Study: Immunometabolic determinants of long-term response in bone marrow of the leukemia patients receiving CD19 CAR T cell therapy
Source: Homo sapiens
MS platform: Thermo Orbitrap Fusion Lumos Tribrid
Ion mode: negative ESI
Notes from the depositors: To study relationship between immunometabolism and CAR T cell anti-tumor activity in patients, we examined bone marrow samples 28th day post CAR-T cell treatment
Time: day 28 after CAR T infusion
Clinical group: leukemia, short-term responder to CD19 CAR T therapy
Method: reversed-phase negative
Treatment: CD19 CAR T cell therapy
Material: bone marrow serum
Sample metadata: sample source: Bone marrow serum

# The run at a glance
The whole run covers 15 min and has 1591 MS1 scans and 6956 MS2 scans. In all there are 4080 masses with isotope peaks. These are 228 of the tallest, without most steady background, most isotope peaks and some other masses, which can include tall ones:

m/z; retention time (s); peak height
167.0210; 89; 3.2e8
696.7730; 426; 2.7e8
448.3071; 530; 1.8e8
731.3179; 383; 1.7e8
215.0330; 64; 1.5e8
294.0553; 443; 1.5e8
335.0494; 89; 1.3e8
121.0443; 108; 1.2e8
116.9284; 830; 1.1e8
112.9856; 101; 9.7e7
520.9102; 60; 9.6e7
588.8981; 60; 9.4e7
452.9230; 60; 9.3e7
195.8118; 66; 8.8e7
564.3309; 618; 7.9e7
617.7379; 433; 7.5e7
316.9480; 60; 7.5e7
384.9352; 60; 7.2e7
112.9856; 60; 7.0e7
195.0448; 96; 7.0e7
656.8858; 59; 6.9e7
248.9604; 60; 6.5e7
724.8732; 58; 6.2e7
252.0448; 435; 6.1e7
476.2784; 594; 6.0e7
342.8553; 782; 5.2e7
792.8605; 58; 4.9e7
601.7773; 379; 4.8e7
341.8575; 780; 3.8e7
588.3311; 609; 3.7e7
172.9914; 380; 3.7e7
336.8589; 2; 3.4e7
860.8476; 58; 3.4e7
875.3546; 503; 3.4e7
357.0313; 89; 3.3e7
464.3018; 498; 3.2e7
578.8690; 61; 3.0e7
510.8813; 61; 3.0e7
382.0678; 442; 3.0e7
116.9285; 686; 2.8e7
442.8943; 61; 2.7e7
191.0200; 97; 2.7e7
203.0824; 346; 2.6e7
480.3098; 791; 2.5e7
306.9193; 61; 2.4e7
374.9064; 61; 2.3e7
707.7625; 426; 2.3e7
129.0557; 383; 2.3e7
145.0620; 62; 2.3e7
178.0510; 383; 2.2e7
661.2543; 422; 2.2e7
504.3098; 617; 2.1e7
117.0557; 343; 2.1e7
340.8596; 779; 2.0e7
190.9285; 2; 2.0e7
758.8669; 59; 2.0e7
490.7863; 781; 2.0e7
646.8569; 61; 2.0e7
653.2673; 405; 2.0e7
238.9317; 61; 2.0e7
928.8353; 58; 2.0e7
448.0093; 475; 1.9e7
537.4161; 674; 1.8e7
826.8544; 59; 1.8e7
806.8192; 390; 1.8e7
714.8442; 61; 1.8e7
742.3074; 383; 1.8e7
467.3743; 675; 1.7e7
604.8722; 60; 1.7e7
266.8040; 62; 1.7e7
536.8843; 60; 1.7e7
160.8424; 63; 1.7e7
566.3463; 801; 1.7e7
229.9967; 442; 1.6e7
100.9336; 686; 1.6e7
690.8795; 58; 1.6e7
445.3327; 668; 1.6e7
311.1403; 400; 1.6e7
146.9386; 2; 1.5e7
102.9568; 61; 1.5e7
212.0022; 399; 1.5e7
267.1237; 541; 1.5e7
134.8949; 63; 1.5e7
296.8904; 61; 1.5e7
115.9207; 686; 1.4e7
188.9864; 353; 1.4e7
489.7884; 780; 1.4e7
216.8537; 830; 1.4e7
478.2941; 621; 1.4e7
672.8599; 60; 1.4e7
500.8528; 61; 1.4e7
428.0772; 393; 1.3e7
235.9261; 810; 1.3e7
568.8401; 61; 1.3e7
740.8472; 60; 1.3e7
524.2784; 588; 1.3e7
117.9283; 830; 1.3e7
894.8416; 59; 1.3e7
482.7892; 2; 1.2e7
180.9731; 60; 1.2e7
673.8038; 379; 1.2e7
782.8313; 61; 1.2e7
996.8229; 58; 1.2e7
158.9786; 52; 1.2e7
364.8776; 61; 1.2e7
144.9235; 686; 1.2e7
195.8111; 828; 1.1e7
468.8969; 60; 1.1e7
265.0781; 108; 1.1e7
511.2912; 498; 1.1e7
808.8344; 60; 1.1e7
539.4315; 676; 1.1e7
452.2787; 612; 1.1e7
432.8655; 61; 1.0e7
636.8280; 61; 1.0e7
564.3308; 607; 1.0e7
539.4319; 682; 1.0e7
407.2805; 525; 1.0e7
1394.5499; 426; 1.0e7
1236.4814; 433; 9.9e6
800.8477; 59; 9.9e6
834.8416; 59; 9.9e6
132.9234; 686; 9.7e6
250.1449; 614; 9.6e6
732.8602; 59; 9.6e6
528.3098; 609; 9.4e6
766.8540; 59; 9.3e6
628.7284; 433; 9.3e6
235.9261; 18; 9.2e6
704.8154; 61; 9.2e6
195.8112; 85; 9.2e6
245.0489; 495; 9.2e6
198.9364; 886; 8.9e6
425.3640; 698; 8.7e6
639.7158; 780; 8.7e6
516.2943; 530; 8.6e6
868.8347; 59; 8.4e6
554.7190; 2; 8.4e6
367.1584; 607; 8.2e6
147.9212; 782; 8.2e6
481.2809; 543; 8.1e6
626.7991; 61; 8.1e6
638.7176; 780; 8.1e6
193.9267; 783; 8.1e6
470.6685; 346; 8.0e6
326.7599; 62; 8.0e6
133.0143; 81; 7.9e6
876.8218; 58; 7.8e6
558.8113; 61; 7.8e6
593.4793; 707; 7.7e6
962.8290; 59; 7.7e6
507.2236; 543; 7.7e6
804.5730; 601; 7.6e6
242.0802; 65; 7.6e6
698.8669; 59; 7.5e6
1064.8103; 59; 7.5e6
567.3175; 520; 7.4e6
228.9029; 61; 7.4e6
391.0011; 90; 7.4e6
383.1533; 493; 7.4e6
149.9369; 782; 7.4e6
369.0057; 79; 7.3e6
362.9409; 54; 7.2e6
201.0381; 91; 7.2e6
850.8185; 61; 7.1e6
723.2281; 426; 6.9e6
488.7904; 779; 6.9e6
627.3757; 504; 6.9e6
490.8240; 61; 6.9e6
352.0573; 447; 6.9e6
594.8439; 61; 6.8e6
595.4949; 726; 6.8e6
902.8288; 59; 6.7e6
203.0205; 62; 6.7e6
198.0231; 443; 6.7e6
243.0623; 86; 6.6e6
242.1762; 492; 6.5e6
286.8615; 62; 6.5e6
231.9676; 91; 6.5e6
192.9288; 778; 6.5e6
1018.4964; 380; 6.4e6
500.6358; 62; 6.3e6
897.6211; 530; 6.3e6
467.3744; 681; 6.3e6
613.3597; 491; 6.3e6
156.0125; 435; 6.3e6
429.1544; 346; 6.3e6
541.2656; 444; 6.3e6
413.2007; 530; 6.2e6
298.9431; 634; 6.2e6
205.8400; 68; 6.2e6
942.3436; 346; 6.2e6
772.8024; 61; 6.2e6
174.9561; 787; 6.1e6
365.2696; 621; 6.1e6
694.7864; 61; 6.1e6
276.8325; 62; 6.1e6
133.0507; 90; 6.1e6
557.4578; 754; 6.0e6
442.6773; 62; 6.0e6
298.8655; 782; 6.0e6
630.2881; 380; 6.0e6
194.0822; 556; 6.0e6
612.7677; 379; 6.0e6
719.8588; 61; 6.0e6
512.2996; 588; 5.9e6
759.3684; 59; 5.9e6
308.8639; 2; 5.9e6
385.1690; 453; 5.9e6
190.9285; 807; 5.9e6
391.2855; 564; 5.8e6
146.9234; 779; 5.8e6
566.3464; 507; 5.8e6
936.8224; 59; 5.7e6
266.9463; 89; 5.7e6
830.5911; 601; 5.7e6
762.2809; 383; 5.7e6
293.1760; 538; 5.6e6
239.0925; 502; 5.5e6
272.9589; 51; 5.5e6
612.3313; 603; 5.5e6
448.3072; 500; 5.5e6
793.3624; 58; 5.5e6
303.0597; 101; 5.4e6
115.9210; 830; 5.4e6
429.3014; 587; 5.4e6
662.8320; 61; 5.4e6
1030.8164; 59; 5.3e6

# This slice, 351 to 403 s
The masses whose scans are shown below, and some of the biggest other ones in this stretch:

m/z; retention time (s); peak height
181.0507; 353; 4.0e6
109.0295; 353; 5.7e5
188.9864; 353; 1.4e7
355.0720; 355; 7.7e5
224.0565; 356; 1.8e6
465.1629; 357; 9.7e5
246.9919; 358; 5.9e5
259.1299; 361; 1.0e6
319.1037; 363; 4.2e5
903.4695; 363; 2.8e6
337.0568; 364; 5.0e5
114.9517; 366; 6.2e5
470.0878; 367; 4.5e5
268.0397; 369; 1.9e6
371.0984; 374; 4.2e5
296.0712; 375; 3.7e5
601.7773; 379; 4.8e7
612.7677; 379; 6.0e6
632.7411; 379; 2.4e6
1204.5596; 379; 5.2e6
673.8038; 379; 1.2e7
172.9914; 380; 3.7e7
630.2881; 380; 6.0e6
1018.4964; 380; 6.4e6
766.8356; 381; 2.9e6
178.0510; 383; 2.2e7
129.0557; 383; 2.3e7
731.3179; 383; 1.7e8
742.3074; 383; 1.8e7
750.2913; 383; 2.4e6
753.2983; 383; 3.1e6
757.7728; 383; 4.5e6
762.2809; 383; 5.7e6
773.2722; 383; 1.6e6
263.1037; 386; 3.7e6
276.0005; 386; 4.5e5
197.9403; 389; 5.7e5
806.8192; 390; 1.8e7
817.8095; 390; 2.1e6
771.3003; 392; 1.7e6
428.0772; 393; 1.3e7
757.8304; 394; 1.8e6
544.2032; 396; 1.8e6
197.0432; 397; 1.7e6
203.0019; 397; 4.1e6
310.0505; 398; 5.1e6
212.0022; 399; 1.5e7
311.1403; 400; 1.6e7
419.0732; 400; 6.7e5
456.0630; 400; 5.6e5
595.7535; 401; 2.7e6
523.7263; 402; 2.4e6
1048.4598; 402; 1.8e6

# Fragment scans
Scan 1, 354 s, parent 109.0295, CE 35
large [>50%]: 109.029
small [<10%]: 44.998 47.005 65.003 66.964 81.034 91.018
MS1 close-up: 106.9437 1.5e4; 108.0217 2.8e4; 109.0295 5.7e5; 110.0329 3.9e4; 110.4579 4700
The ion is C6H5O2-. Estimated probability 1.00.
Peak formulas, by exact mass: 44.998: CHO2- | 65.003: C4HO- | 81.034: C5H5O- | 109.029: C6H5O2- (precursor)

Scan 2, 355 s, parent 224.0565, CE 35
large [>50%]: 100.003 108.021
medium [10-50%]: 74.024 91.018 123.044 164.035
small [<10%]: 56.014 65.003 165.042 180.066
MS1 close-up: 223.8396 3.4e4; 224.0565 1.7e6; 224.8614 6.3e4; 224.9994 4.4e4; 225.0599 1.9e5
The ion is C10H10NO5-. Estimated probability 1.00. Class: Carboxylic acids and derivatives.
Peak formulas, by exact mass: 56.014: C2H2NO- | 65.003: C4HO- | 74.024: C2H4NO2- | 100.003: C3H2NO3- | 108.021: C6H4O2-• | 123.044: C7H7O2- | 164.035: C8H6NO3- | 180.066: C9H10NO3-

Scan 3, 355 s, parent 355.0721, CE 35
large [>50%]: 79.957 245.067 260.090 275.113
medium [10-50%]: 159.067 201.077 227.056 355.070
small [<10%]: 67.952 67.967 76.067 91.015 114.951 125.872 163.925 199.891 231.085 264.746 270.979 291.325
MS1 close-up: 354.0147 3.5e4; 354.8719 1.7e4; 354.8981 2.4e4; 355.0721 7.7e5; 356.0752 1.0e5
Ion C13H15N4O6S-, likely [M-H]- of C13H16N4O6S; structure open. Estimated probability 0.95. Class: Organic sulfuric acids and derivatives.
Peak formulas, by exact mass: 159.067: C8H7N4- | 201.077: C10H9N4O- | 227.056: C11H7N4O2- | 245.067: C11H9N4O3- | 260.090: C12H12N4O3-• | 275.113: C13H15N4O3- | 355.070: C13H15N4O6S- (precursor)

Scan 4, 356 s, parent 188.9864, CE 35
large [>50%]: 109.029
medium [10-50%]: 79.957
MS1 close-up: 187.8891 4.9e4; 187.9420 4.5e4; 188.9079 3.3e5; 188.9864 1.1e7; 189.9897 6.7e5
Ion C6H5O5S-, likely [M-H]- of C6H6O5S; structure open. Estimated probability 1.00.
Peak formulas, by exact mass: 109.029: C6H5O2-
Ranked candidates for C6H6O5S [M-H]-: Pyrocatechol sulfate, O=S(=O)(O)Oc1ccccc1O, p=0.23 | Quinol sulfate, O=S(=O)(O)Oc1ccc(O)cc1, p=0.05 | not listed, p=0.72

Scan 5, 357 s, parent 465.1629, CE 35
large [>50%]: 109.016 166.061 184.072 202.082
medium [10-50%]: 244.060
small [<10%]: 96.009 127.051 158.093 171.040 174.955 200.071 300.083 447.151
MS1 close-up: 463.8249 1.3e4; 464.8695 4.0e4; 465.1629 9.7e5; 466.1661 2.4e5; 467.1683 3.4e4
Ion C20H25N4O9-, likely [M-H]- of C20H26N4O9; structure open. Estimated probability 0.99. Class: Polypeptides.
Peak formulas, by exact mass: 96.009: C4H2NO2- | 109.016: C5H3NO2-• | 127.051: C5H7N2O2- | 158.093: C6H12N3O2- | 166.061: C7H8N3O2- | 171.040: C6H7N2O4- | 184.072: C7H10N3O3- | 200.071: C12H10NO2- | 202.082: C7H12N3O4- | 244.060: C13H10NO4- | 300.083: C11H14N3O7-
Ranked candidates for C20H26N4O9 [M-H]-: NC(CCC(=O)O)C(=O)NCC(=O)NC(CC(=O)O)C(=O)NC(Cc1ccccc1)C(=O)O (in silico), p=0.17 | not listed, p=0.83

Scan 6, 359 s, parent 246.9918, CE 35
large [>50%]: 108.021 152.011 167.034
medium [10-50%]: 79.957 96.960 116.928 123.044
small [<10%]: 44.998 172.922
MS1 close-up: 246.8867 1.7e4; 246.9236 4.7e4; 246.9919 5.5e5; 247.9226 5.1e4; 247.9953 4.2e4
Ion C8H7O7S-, likely [M-H]- of C8H8O7S; structure open. Estimated probability 0.98. Class: Benzene and substituted derivatives.
Peak formulas, by exact mass: 44.998: CHO2- | 96.960: HO4S- | 108.021: C6H4O2-• | 123.044: C7H7O2- | 152.011: C7H4O4-• | 167.034: C8H7O4-
Ranked candidates for C8H8O7S [M-H]-: vanillic acid sulfateacid lactone, COc1cc(C(=O)O)ccc1OS(=O)(=O)O, p=0.19 | 4-methoxy-3-(sulfooxy)benzoic acid, COc1ccc(C(=O)O)cc1OS(=O)(=O)O, p=0.16 | not listed, p=0.65

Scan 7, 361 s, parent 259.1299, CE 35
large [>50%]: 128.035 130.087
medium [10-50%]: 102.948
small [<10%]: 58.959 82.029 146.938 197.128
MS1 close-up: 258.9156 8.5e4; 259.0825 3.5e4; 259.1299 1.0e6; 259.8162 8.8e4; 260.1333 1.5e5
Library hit: gamma-Glutamylleucine; C11H20N2O5; [M-H]-; CC(C)CC(N=C(O)CCC(N)C(=O)O)C(=O)O. Regioisomers cannot be ruled out by MS2.
Peak formulas, by exact mass: 82.029: C4H4NO- | 128.035: C5H6NO3- | 130.087: C6H12NO2- | 197.128: C10H17N2O2-

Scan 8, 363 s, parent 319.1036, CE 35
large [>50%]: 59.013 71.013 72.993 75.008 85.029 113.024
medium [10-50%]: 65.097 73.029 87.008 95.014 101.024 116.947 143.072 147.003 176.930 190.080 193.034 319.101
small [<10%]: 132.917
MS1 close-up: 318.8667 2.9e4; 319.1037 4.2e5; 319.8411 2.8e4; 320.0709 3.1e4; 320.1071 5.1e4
Ion C13H19O9-, likely [M-H]- of C13H20O9; structure open. Estimated probability 0.95.
Peak formulas, by exact mass: 59.013: C2H3O2- | 71.013: C3H3O2- | 72.993: C2HO3- | 73.029: C3H5O2- | 75.008: C2H3O3- | 85.029: C4H5O2- | 87.008: C3H3O3- | 95.014: C5H3O2- | 101.024: C4H5O3- | 113.024: C5H5O3- | 143.072: C7H11O3- | 193.034: C6H9O7- | 319.101: C13H19O9- (precursor)

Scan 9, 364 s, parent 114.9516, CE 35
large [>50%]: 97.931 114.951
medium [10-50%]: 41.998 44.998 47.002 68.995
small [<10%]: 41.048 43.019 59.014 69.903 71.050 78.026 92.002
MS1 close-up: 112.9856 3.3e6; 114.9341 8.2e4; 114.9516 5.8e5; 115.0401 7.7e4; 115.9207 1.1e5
Not annotated.

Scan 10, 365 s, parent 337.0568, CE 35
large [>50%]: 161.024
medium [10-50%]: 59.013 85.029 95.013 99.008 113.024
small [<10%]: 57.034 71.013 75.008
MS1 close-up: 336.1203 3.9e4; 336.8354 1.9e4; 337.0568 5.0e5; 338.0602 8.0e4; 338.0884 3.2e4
Formula only (level 4): C15H14O9, [M-H]-.
Peak formulas, by exact mass: 57.034: C3H5O- | 59.013: C2H3O2- | 71.013: C3H3O2- | 75.008: C2H3O3- | 85.029: C4H5O2- | 95.013: C5H3O2- | 99.008: C4H3O3- | 113.024: C5H5O3- | 161.024: C9H5O3-

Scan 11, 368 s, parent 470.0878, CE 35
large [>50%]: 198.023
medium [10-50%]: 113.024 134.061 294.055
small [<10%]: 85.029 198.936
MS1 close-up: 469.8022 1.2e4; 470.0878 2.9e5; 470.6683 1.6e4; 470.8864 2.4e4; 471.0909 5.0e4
Ion C18H20N3O10S-, likely [M-H]- of C18H21N3O10S; structure open. Estimated probability 0.98.
Peak formulas, by exact mass: 85.029: C4H5O2- | 113.024: C5H5O3- | 134.061: C8H8NO- | 198.023: C8H8NO3S-
Ranked candidates for C18H21N3O10S [M-H]-: CC(=O)Nc1ccc(S(=O)(=O)N(c2cc(C)on2)C2OC(C(=O)O)C(O)C(O)C2O)cc1 (in silico), p=0.12 | not listed, p=0.88

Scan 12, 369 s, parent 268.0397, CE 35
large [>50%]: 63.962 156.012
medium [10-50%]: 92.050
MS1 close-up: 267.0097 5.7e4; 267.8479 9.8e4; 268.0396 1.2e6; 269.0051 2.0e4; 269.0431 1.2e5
Ion C10H10N3O4S-, likely [M-H]- of C10H11N3O4S; structure open. Estimated probability 0.99.
Peak formulas, by exact mass: 92.050: C6H6N- | 156.012: C6H6NO2S-
Ranked candidates for C10H11N3O4S [M-H]-: 5-Hydroxysulfamethoxazole, Nc1ccc(S(=O)(=O)Nc2cc(CO)on2)cc1, p=0.12 | not listed, p=0.88

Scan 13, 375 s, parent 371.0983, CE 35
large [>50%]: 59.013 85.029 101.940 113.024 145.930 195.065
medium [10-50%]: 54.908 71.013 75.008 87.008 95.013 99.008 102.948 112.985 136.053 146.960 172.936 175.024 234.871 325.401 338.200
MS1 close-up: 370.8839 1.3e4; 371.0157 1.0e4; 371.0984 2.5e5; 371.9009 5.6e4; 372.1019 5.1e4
Ion C16H19O10-, likely [M-H]- of C16H20O10; structure open. Estimated probability 0.85.
Peak formulas, by exact mass: 59.013: C2H3O2- | 71.013: C3H3O2- | 75.008: C2H3O3- | 85.029: C4H5O2- | 87.008: C3H3O3- | 95.013: C5H3O2- | 99.008: C4H3O3- | 113.024: C5H5O3- | 136.053: C8H8O2-• | 175.024: C6H7O6- | 195.065: C10H11O4-

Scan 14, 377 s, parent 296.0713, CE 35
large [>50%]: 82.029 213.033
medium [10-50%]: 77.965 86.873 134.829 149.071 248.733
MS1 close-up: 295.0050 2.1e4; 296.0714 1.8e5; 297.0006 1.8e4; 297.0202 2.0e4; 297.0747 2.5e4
The ion is C12H14N3O4S-. Estimated probability 1.00. Class: Benzene and substituted derivatives.
Peak formulas, by exact mass: 82.029: C4H4NO- | 149.071: C8H9N2O- | 213.033: C8H9N2O3S-

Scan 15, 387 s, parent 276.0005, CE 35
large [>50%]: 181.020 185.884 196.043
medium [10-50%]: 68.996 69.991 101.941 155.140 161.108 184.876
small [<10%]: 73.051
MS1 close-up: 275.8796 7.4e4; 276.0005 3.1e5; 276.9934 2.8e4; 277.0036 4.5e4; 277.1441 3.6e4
Tentative composition C9H10NO5S2-. The call may need more than this one scan. Some main peaks are unassigned, so the spectrum may be mixed.

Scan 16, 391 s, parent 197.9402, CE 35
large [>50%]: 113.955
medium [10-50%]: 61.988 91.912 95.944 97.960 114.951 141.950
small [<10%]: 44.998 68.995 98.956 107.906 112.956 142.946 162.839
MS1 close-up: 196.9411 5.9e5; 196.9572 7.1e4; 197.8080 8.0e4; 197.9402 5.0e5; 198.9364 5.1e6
Likely inorganic or metal-containing ion. Estimated probability 0.80.

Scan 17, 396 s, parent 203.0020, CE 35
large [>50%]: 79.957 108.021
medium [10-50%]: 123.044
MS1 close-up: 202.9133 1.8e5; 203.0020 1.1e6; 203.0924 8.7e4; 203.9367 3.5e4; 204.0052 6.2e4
Ion C7H7O5S-, likely [M-H]- of C7H8O5S; structure open. Estimated probability 0.93. Class: Organic sulfuric acids and derivatives. A better scan would help confirm this.
Peak formulas, by exact mass: 108.021: C6H4O2-• | 123.044: C7H7O2-
Ranked candidates for C7H8O5S [M-H]-: 2-Methoxyphenol sulfate, COc1ccccc1OS(=O)(=O)O, p=0.11 | 3-Methoxyphenol sulfate, COc1cccc(OS(=O)(=O)O)c1, p=0.03 | not listed, p=0.86

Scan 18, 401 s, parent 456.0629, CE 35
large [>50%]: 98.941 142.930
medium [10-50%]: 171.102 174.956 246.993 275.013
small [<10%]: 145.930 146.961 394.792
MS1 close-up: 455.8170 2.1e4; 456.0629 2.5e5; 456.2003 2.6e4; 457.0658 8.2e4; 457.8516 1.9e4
Likely inorganic or metal-containing ion. Estimated probability 0.80.

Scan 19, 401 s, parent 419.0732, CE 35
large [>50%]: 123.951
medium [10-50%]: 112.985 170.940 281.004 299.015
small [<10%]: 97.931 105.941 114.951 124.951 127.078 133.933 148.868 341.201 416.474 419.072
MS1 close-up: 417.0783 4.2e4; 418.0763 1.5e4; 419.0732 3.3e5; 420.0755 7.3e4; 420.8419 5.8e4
Likely inorganic or metal-containing ion. Estimated probability 0.80.

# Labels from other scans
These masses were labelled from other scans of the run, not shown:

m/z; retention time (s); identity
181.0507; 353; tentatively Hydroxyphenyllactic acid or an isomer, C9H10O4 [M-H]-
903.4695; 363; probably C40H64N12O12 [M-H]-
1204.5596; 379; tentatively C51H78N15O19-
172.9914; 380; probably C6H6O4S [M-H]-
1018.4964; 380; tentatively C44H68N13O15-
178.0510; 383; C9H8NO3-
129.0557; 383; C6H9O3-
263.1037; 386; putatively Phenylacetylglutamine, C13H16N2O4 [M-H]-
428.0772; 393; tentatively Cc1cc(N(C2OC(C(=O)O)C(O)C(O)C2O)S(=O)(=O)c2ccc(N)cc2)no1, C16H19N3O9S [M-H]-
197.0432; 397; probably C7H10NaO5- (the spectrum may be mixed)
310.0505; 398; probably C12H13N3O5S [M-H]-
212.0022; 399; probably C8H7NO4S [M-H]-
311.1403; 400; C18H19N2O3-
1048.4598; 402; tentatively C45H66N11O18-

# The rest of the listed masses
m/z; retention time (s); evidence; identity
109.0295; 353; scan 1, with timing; C6H5O2-, probably an in-source fragment of the molecule that gives 188.9864 (C6H6O5S)
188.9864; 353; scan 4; probably C6H6O5S [M-H]-
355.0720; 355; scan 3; probably C13H16N4O6S [M-H]-
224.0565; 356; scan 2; C10H10NO5-
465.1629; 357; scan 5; probably C20H26N4O9 [M-H]-
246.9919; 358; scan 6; probably C8H8O7S [M-H]-
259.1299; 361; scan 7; putatively gamma-Glutamylleucine or an isomer, C11H20N2O5 [M-H]-
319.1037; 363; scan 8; probably C13H20O9 [M-H]-
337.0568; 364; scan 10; probably C15H14O9 [M-H]-
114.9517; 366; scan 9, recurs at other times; not assigned (perhaps background, or a peak's tail)
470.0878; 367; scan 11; probably C18H21N3O10S [M-H]-
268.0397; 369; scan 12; probably C10H11N3O4S [M-H]-
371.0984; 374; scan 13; probably C16H20O10 [M-H]-
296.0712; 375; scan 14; C12H14N3O4S-
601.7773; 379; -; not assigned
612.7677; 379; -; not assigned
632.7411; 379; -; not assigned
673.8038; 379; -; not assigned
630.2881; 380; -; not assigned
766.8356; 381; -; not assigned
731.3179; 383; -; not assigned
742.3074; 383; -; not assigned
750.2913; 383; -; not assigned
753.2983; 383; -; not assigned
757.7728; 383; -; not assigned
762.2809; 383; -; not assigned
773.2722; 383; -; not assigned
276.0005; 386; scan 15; tentatively C9H10NO5S2- (the spectrum may be mixed)
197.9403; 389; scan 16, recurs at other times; probably an inorganic or metal-containing ion (perhaps background, or a peak's tail)
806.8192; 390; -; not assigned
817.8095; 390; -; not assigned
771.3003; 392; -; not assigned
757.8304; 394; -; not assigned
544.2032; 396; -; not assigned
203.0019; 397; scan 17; probably C7H8O5S [M-H]-
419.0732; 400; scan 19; probably an inorganic or metal-containing ion
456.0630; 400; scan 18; probably an inorganic or metal-containing ion
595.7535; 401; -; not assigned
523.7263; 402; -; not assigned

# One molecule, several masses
- At 353 s, 2 masses probably come from one molecule, C6H6O5S: 188.9864 [M-H]- and 109.0295 fragment.